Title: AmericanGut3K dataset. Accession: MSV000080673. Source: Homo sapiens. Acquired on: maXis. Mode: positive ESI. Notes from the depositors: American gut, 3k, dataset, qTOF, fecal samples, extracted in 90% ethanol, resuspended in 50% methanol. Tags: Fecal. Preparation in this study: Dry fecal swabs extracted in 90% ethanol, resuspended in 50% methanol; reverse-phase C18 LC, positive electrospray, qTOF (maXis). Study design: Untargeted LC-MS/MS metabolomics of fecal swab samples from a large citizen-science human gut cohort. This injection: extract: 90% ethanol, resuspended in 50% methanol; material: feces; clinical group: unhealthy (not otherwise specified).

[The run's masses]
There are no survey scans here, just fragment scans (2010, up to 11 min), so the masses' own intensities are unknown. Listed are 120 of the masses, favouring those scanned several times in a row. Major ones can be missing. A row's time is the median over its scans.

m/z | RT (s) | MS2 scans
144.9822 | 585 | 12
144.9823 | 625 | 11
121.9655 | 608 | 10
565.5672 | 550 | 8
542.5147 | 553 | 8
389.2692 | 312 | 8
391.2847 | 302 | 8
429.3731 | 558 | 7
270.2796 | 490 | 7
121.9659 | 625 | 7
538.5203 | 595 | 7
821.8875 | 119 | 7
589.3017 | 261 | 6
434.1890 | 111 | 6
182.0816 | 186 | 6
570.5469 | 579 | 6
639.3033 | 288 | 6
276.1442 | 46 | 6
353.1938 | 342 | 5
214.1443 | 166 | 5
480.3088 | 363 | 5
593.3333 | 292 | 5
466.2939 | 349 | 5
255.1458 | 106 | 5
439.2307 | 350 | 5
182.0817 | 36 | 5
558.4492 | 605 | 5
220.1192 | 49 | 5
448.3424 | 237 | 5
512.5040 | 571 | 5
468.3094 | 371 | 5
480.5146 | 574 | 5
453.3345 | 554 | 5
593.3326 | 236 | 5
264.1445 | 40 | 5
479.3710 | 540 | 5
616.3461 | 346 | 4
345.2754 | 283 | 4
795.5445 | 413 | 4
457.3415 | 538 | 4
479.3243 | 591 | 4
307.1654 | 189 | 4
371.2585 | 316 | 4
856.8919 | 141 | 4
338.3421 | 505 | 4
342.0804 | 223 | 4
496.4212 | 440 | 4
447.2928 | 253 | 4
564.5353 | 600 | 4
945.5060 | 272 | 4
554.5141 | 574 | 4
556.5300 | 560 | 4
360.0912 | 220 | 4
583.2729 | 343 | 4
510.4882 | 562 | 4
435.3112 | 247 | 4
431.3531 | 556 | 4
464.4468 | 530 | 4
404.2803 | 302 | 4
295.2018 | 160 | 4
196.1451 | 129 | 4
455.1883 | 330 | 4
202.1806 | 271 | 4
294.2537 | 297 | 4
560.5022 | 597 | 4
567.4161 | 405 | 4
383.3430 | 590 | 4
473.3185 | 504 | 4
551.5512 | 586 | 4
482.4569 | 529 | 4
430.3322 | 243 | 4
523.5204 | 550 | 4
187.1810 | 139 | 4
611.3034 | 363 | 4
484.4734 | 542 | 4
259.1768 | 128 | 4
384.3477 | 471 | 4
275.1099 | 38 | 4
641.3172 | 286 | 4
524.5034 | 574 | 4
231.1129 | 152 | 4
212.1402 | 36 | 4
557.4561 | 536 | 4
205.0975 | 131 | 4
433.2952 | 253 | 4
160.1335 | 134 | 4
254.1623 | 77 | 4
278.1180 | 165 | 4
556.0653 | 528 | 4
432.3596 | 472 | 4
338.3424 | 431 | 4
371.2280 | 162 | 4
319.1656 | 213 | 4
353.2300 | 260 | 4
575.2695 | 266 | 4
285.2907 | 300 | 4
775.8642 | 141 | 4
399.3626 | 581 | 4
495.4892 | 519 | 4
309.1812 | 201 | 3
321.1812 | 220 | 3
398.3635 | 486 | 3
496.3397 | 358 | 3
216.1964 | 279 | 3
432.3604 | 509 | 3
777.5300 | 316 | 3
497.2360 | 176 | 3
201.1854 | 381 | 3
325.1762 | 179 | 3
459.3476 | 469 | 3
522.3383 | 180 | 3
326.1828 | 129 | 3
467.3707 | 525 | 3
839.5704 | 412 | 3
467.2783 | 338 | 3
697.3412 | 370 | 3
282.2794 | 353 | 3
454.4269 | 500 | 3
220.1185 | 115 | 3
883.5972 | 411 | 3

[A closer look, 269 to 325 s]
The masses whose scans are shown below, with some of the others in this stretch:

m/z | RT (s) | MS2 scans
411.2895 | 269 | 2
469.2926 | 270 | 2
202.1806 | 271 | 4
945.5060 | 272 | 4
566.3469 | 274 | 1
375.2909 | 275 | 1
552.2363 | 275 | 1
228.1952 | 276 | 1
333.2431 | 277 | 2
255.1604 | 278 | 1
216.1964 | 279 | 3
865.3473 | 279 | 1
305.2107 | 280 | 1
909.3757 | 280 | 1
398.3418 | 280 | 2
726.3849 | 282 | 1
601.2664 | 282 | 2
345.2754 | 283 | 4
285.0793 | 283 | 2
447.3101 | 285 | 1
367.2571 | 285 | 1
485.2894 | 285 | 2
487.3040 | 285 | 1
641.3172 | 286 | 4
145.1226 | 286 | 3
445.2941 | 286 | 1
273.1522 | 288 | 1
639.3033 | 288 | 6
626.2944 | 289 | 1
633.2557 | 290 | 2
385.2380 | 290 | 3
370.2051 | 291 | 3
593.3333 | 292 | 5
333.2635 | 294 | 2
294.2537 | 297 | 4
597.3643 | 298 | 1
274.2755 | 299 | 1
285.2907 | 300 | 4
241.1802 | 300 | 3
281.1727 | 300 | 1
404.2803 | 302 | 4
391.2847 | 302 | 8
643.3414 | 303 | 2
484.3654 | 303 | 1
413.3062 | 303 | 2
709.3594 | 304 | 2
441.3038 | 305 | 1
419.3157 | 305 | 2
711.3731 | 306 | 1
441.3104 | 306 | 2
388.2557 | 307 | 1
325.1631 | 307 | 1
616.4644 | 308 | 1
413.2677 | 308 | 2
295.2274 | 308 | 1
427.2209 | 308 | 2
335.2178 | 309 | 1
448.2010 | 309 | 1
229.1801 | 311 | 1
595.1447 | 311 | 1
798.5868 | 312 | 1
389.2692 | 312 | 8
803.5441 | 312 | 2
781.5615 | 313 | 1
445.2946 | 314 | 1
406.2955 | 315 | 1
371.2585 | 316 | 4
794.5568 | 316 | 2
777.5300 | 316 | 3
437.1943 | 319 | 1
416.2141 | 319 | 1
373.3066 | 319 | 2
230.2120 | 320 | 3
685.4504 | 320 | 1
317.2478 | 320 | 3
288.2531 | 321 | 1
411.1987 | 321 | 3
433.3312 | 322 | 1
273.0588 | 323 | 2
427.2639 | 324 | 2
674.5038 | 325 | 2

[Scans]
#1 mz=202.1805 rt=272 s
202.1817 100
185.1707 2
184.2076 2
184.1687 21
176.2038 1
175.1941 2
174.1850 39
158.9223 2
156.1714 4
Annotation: Losses from the precursor: H2O to 184.1687, CO to 174.1850. Formula candidates: C11H24NO2+ 0.84. Top candidate: [M+H]+ of C11H23NO2. If C11H24NO2+: peaks explained: 184.1687 C11H22NO+, 174.1850 C10H24NO+. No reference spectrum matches.

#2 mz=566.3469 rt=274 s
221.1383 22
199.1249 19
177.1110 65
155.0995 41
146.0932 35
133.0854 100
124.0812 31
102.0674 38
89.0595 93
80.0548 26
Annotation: Fragments with one fitting formula: 89.0595 C4H9O2+. Possible markers: 89.0595 (polyethylene glycol unit). Formula: undetermined. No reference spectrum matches.

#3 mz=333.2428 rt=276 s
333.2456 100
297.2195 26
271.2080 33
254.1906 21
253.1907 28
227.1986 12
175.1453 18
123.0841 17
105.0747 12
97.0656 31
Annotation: Formula: undetermined. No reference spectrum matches.

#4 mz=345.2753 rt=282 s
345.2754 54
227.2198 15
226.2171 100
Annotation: [M+H]+ of C18H36N2O4; probably CCCCCCCCCCCC(=O)NCCN(CCO)CC(=O)O or a near isomer.
Annotated peaks: 226.2171 C14H28NO+; 345.2754 C18H37N2O4+ precursor

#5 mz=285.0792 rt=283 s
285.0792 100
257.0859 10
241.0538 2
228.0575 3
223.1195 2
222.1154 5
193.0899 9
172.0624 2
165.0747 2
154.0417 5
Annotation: Likely formula C16H13ClN2O ([M+H]+, ion C16H14ClN2O+).

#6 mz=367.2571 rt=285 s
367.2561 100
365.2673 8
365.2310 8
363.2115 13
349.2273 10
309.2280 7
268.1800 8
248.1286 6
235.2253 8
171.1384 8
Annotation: Comes out with scan 4, and the two masses fit one molecule, C18H36N2O4, as [M+H]+ there and [M+Na]+ here. The ion is then C18H36N2NaO4+.

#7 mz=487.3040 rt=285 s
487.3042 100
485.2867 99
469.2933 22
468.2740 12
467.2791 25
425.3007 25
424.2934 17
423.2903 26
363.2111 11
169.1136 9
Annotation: Tentative composition C27H44NaO6+.

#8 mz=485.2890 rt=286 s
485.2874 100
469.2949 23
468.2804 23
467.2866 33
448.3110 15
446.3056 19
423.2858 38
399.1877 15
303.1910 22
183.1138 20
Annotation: Formula: undetermined. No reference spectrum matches.

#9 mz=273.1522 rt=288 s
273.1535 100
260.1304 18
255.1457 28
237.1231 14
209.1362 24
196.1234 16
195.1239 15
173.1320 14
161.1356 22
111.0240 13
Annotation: Losses from the precursor: CH2O2 + H2O to 209.1362. Formula: undetermined. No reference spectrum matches.

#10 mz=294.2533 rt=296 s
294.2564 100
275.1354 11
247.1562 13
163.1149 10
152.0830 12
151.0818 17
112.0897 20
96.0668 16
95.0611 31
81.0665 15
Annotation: Formula: undetermined. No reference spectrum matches.

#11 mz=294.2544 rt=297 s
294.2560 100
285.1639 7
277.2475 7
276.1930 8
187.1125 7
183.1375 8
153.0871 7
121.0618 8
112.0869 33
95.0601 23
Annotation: Fragments with one fitting formula: 112.0869 C5H10N3+, 95.0601 C5H7N2+. Formula: undetermined. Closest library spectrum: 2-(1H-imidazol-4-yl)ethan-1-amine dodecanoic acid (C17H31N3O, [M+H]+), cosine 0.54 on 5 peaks; too weak to name it.

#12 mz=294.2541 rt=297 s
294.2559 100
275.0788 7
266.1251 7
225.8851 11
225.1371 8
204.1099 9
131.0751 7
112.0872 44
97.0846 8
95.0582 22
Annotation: Fragments with one fitting formula: 112.0872 C5H10N3+. Formula: undetermined. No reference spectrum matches.

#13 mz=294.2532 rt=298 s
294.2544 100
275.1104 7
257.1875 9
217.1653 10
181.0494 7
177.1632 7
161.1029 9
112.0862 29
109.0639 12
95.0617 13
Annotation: Tentative composition C17H32N3O+. This scan alone may not settle the call.

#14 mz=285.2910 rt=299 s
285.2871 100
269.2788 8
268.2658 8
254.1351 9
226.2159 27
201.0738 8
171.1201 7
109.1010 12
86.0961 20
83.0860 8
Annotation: Fragments with one fitting formula: 86.0961 C5H12N+, 83.0860 C6H11+. Possible markers: 86.0961 (leucine or isoleucine immonium). Formula candidates: C17H37N2O+ 0.36. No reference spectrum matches.

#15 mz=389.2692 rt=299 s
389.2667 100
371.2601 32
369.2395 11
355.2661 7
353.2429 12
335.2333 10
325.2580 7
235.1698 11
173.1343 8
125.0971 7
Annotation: The ion is C24H37O4+.

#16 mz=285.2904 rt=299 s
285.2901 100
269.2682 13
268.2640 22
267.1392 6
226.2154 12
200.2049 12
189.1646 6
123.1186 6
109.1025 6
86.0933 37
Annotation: Likely formula C17H36N2O ([M+H]+, ion C17H37N2O+).

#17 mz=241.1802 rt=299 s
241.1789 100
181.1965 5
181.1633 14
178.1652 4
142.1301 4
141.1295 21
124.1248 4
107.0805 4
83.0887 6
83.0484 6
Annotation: The ion is C14H25O3+. This scan alone may not settle the call.

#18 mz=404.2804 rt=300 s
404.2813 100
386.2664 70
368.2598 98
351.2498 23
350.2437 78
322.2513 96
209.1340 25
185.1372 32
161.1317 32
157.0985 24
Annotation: The ion is C24H38NO4+.

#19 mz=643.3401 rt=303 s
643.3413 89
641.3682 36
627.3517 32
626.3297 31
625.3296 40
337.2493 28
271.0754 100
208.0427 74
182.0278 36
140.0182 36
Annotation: Losses from the precursor: H2O to 625.3296. Formula: undetermined. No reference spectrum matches.

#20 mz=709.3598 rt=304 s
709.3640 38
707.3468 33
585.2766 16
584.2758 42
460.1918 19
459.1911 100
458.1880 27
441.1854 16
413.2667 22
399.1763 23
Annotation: Formula only (level 4): C39H45FN8O4, [M+H]+.
Annotated peaks: 584.2758 C32H35FN7O3+; 709.3640 C39H46FN8O4+ precursor

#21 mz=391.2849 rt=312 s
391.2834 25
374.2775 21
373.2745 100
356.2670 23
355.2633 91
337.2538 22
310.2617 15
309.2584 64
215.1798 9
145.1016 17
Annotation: Level 2: 12-Ketolithocholic acid | C24H38O4 | [M+H]+ | CC(CCC(=O)O)C1CCC2C3CCC4CC(O)CCC4(C)C3CC(=O)C12C.
Annotated peaks: 145.1016 C11H13+; 215.1798 C16H23+; 309.2584 C23H33+; 337.2538 C24H33O+ (3 H2O lost); 355.2633 C24H35O2+ (2 H2O lost); 373.2745 C24H37O3+ (H2O lost); 391.2834 C24H39O4+ precursor

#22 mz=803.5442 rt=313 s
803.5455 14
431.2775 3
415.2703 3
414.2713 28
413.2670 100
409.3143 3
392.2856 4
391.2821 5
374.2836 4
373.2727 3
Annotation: The ion is C48H76NaO8+.
Annotated peaks: 391.2821 C22H40NaO4+; 803.5455 C48H76NaO8+ precursor

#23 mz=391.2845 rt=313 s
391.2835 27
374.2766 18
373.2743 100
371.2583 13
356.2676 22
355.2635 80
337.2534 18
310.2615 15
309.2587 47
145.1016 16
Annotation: Tentative: 12-Ketolithocholic acid (C24H38O4, [M+H]+), CC(CCC(=O)O)C1CCC2C3CCC4CC(O)CCC4(C)C3CC(=O)C12C, or a close isomer.
Annotated peaks: 145.1016 C11H13+; 309.2587 C23H33+; 337.2534 C24H33O+ (3 H2O lost); 355.2635 C24H35O2+ (2 H2O lost); 373.2743 C24H37O3+ (H2O lost); 391.2835 C24H39O4+ precursor

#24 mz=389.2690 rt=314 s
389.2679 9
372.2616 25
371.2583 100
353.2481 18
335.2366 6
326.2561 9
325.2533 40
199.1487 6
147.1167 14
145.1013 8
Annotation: The ion is C24H37O4+.
Annotated peaks: 145.1013 C11H13+; 147.1167 C11H15+; 199.1487 C15H19+; 325.2533 C23H33O+ (CH2O2 + H2O lost); 335.2366 C24H31O+ (3 H2O lost); 353.2481 C24H33O2+ (2 H2O lost); 371.2583 C24H35O3+ (H2O lost); 389.2679 C24H37O4+ precursor

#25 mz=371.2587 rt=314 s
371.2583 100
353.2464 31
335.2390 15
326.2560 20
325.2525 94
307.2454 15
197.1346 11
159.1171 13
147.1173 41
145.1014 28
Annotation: The ion is C24H35O3+.
Annotated peaks: 145.1014 C11H13+; 147.1173 C11H15+; 159.1171 C12H15+; 325.2525 C23H33O+ (CH2O2 lost); 353.2464 C24H33O2+ (H2O lost); 371.2583 C24H35O3+ precursor
Chance of each structure for C24H34O3 [M+H]+: CC(CCC(=O)O)C1CCC2C3C=CC4C=CCCC4(C)C3CC(=O)C12C (in silico) (10%); 3-Oxo-5beta-chola-8(14),11-dien-24-oic Acid, CC(CCC(=O)O)C1CCC2=C3CCC4CC(=O)CCC4(C)C3C=CC21C (4%); other (86%)

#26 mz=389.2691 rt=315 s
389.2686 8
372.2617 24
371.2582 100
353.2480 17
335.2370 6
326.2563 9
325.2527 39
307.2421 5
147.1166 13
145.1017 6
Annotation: The ion is C24H37O4+. Likely class: Steroids and steroid derivatives.
Annotated peaks: 145.1017 C11H13+; 147.1166 C11H15+; 307.2421 C23H31+; 325.2527 C23H33O+ (CH2O2 + H2O lost); 335.2370 C24H31O+ (3 H2O lost); 353.2480 C24H33O2+ (2 H2O lost); 371.2582 C24H35O3+ (H2O lost); 389.2686 C24H37O4+ precursor

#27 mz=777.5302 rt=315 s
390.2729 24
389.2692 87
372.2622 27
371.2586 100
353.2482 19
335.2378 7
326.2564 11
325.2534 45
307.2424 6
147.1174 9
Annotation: The ion is C48H73O8+.
Annotated peaks: 147.1174 C11H15+; 307.2424 C23H31+; 325.2534 C23H33O+; 335.2378 C24H31O+; 353.2482 C24H33O2+; 371.2586 C24H35O3+; 389.2692 C24H37O4+

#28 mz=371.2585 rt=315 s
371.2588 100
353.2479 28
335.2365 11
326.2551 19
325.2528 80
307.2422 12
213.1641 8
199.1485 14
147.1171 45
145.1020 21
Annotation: The ion is C24H35O3+.
Annotated peaks: 145.1020 C11H13+; 147.1171 C11H15+; 199.1485 C15H19+; 213.1641 C16H21+; 307.2422 C23H31+ (CH2O2 + H2O lost); 325.2528 C23H33O+ (CH2O2 lost); 335.2365 C24H31O+ (2 H2O lost); 353.2479 C24H33O2+ (H2O lost); 371.2588 C24H35O3+ precursor

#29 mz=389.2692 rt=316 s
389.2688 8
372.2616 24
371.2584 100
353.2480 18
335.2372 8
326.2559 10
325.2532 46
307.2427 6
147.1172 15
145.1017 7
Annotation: The ion is C24H37O4+.
Annotated peaks: 145.1017 C11H13+; 147.1172 C11H15+; 307.2427 C23H31+; 325.2532 C23H33O+ (CH2O2 + H2O lost); 335.2372 C24H31O+ (3 H2O lost); 353.2480 C24H33O2+ (2 H2O lost); 371.2584 C24H35O3+ (H2O lost); 389.2688 C24H37O4+ precursor

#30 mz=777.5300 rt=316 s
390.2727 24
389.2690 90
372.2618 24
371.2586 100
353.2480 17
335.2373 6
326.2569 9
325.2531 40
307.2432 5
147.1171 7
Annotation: The ion is C48H73O8+.
Annotated peaks: 147.1171 C11H15+; 325.2531 C23H33O+; 335.2373 C24H31O+; 353.2480 C24H33O2+; 371.2586 C24H35O3+; 389.2690 C24H37O4+

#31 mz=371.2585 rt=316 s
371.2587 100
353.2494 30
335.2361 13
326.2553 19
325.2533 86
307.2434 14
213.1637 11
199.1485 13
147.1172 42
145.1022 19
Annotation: The ion is C24H35O3+. Likely class: Steroids and steroid derivatives.
Annotated peaks: 147.1172 C11H15+; 199.1485 C15H19+; 213.1637 C16H21+; 325.2533 C23H33O+ (CH2O2 lost); 335.2361 C24H31O+ (2 H2O lost); 371.2587 C24H35O3+ precursor

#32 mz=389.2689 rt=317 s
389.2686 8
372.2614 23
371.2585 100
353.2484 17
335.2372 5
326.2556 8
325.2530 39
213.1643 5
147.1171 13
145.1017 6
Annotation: The ion is C24H37O4+. Likely class: Steroids and steroid derivatives.
Annotated peaks: 145.1017 C11H13+; 147.1171 C11H15+; 213.1643 C16H21+; 325.2530 C23H33O+ (CH2O2 + H2O lost); 335.2372 C24H31O+ (3 H2O lost); 353.2484 C24H33O2+ (2 H2O lost); 371.2585 C24H35O3+ (H2O lost); 389.2686 C24H37O4+ precursor

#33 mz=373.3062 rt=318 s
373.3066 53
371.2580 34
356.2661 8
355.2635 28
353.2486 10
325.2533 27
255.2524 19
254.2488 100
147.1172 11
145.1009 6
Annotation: Likely formula C20H40N2O4 ([M+H]+, ion C20H41N2O4+).

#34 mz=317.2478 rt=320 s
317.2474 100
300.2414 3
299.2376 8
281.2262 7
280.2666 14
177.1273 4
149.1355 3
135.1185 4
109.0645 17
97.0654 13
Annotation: The ion is C21H33O2+.
Annotated peaks: 97.0654 C6H9O+; 109.0645 C7H9O+; 177.1273 C12H17O+; 281.2262 C21H29+ (2 H2O lost); 299.2376 C21H31O+ (H2O lost); 317.2474 C21H33O2+ precursor
Chance of each structure for C21H32O2 [M+H]+: 20-hydroxypregn-4-en-3-one, CC(O)C1CCC2C3CCC4=CC(=O)CCC4(C)C3CCC12C (21%); Ethyltestosterone, CCC1(O)CCC2C3CCC4=CC(=O)CCC4(C)C3CCC21C (13%); Norboletone, CCC1(O)CCC2C3CCC4=CC(=O)CCC4C3CCC21CC (8%); Calusterone, CC1CC2=CC(=O)CCC2(C)C2CCC3(C)C(CCC3(C)O)C12 (6%); CCC12CCC3C(CCC4=CC(=O)CCC43C)C1CCC2(C)O (4%); other (48%)

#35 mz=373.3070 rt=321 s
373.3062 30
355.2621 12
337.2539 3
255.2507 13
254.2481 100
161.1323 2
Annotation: Likely formula C20H40N2O4 ([M+H]+, ion C20H41N2O4+). This scan alone may not settle the call.
Annotated peaks: 254.2481 C16H32NO+; 373.3062 C20H41N2O4+ precursor

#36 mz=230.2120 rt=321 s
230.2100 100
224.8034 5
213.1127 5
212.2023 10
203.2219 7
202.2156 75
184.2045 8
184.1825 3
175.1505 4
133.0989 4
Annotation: Likely formula C13H27NO2 ([M+H]+, ion C13H28NO2+). This scan alone may not settle the call.
Annotated peaks: 202.2156 C12H28NO+ (CO lost); 230.2100 C13H28NO2+ precursor
Chance of each structure for C13H27NO2 [M+H]+: CCCCCCCNCCCCCC(=O)O (13%); other (87%)

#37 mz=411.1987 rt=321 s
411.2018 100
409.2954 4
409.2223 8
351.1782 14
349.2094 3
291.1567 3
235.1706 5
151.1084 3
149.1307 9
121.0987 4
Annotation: Formula: undetermined. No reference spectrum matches.

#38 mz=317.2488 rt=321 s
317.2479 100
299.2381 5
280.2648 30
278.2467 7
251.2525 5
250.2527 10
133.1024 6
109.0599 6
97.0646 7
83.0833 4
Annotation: The ion is C21H33O2+. This scan alone may not settle the call.

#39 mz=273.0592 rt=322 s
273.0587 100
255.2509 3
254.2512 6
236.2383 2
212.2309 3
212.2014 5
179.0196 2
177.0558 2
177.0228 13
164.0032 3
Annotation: Tentative composition C15H11ClFN2+.

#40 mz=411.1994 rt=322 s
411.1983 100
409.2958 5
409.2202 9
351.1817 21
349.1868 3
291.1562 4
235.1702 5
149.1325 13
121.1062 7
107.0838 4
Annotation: The ion is C19H32NaO8+.

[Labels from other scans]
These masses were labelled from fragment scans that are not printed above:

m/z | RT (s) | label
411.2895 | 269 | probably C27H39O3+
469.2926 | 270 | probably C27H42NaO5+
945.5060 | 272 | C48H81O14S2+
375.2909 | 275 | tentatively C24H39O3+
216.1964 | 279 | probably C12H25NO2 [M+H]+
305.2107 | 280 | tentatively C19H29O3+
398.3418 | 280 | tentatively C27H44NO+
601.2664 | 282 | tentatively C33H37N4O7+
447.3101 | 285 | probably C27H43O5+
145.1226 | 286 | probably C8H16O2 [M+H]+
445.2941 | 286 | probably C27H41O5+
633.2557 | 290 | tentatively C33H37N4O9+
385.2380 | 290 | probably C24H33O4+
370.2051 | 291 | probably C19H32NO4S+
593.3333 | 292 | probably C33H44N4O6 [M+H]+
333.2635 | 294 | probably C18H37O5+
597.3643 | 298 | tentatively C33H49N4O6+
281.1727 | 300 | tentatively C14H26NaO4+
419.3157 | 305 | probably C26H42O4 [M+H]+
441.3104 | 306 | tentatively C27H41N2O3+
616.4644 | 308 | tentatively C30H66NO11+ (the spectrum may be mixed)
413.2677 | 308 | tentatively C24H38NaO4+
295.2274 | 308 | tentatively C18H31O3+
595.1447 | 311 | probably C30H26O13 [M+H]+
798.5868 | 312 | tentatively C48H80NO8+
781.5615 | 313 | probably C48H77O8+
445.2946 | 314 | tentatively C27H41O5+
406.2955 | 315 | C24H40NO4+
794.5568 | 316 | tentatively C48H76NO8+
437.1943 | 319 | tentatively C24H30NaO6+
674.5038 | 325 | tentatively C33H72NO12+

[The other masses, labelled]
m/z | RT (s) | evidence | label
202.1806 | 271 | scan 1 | unassigned
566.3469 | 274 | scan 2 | unassigned
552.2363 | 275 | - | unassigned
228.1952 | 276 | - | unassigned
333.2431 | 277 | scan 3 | unassigned
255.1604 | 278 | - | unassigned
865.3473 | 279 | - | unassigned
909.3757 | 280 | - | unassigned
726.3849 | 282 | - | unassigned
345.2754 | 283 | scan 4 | likely CCCCCCCCCCCC(=O)NCCN(CCO)CC(=O)O or an isomer, C18H36N2O4 [M+H]+, usually a lab contaminant
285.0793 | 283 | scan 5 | probably C16H13ClN2O [M+H]+
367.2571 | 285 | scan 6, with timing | probably [M+Na]+ of the molecule that gives 345.2754 (likely CCCCCCCCCCCC(=O)NCCN(CCO)CC(=O)O or an isomer), usually a lab contaminant
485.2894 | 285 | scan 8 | unassigned
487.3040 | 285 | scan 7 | tentatively C27H44NaO6+
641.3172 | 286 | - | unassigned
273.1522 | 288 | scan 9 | unassigned
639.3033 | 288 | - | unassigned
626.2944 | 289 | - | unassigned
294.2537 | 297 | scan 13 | tentatively C17H32N3O+
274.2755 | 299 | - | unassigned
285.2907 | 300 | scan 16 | probably C17H36N2O [M+H]+
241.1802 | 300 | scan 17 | probably C14H25O3+
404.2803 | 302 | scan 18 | probably C24H38NO4+
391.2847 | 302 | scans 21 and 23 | putatively 12-Ketolithocholic acid, C24H38O4 [M+H]+
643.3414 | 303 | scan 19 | unassigned
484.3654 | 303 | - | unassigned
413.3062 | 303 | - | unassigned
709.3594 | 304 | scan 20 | probably C39H45FN8O4 [M+H]+
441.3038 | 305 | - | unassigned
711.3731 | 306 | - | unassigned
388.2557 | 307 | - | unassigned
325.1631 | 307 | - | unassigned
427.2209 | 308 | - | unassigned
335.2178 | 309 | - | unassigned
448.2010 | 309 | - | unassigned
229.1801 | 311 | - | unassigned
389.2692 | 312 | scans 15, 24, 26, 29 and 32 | probably C24H37O4+
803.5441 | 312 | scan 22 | C48H76NaO8+
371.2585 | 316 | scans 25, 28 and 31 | C24H35O3+
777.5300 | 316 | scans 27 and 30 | C48H73O8+
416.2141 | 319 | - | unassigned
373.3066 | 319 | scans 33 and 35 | probably C20H40N2O4 [M+H]+
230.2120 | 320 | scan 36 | probably C13H27NO2 [M+H]+
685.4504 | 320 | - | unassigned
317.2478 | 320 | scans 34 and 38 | C21H33O2+
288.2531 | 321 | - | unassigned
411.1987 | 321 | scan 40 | probably C19H32NaO8+
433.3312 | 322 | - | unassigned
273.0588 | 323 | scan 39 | tentatively C15H11ClFN2+
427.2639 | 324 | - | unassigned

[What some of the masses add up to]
- At 283 s, 2 masses probably come from one molecule, likely CCCCCCCCCCCC(=O)NCCN(CCO)CC(=O)O or an isomer (C18H36N2O4), usually a lab contaminant: 345.2754 [M+H]+ and 367.2571 [M+Na]+.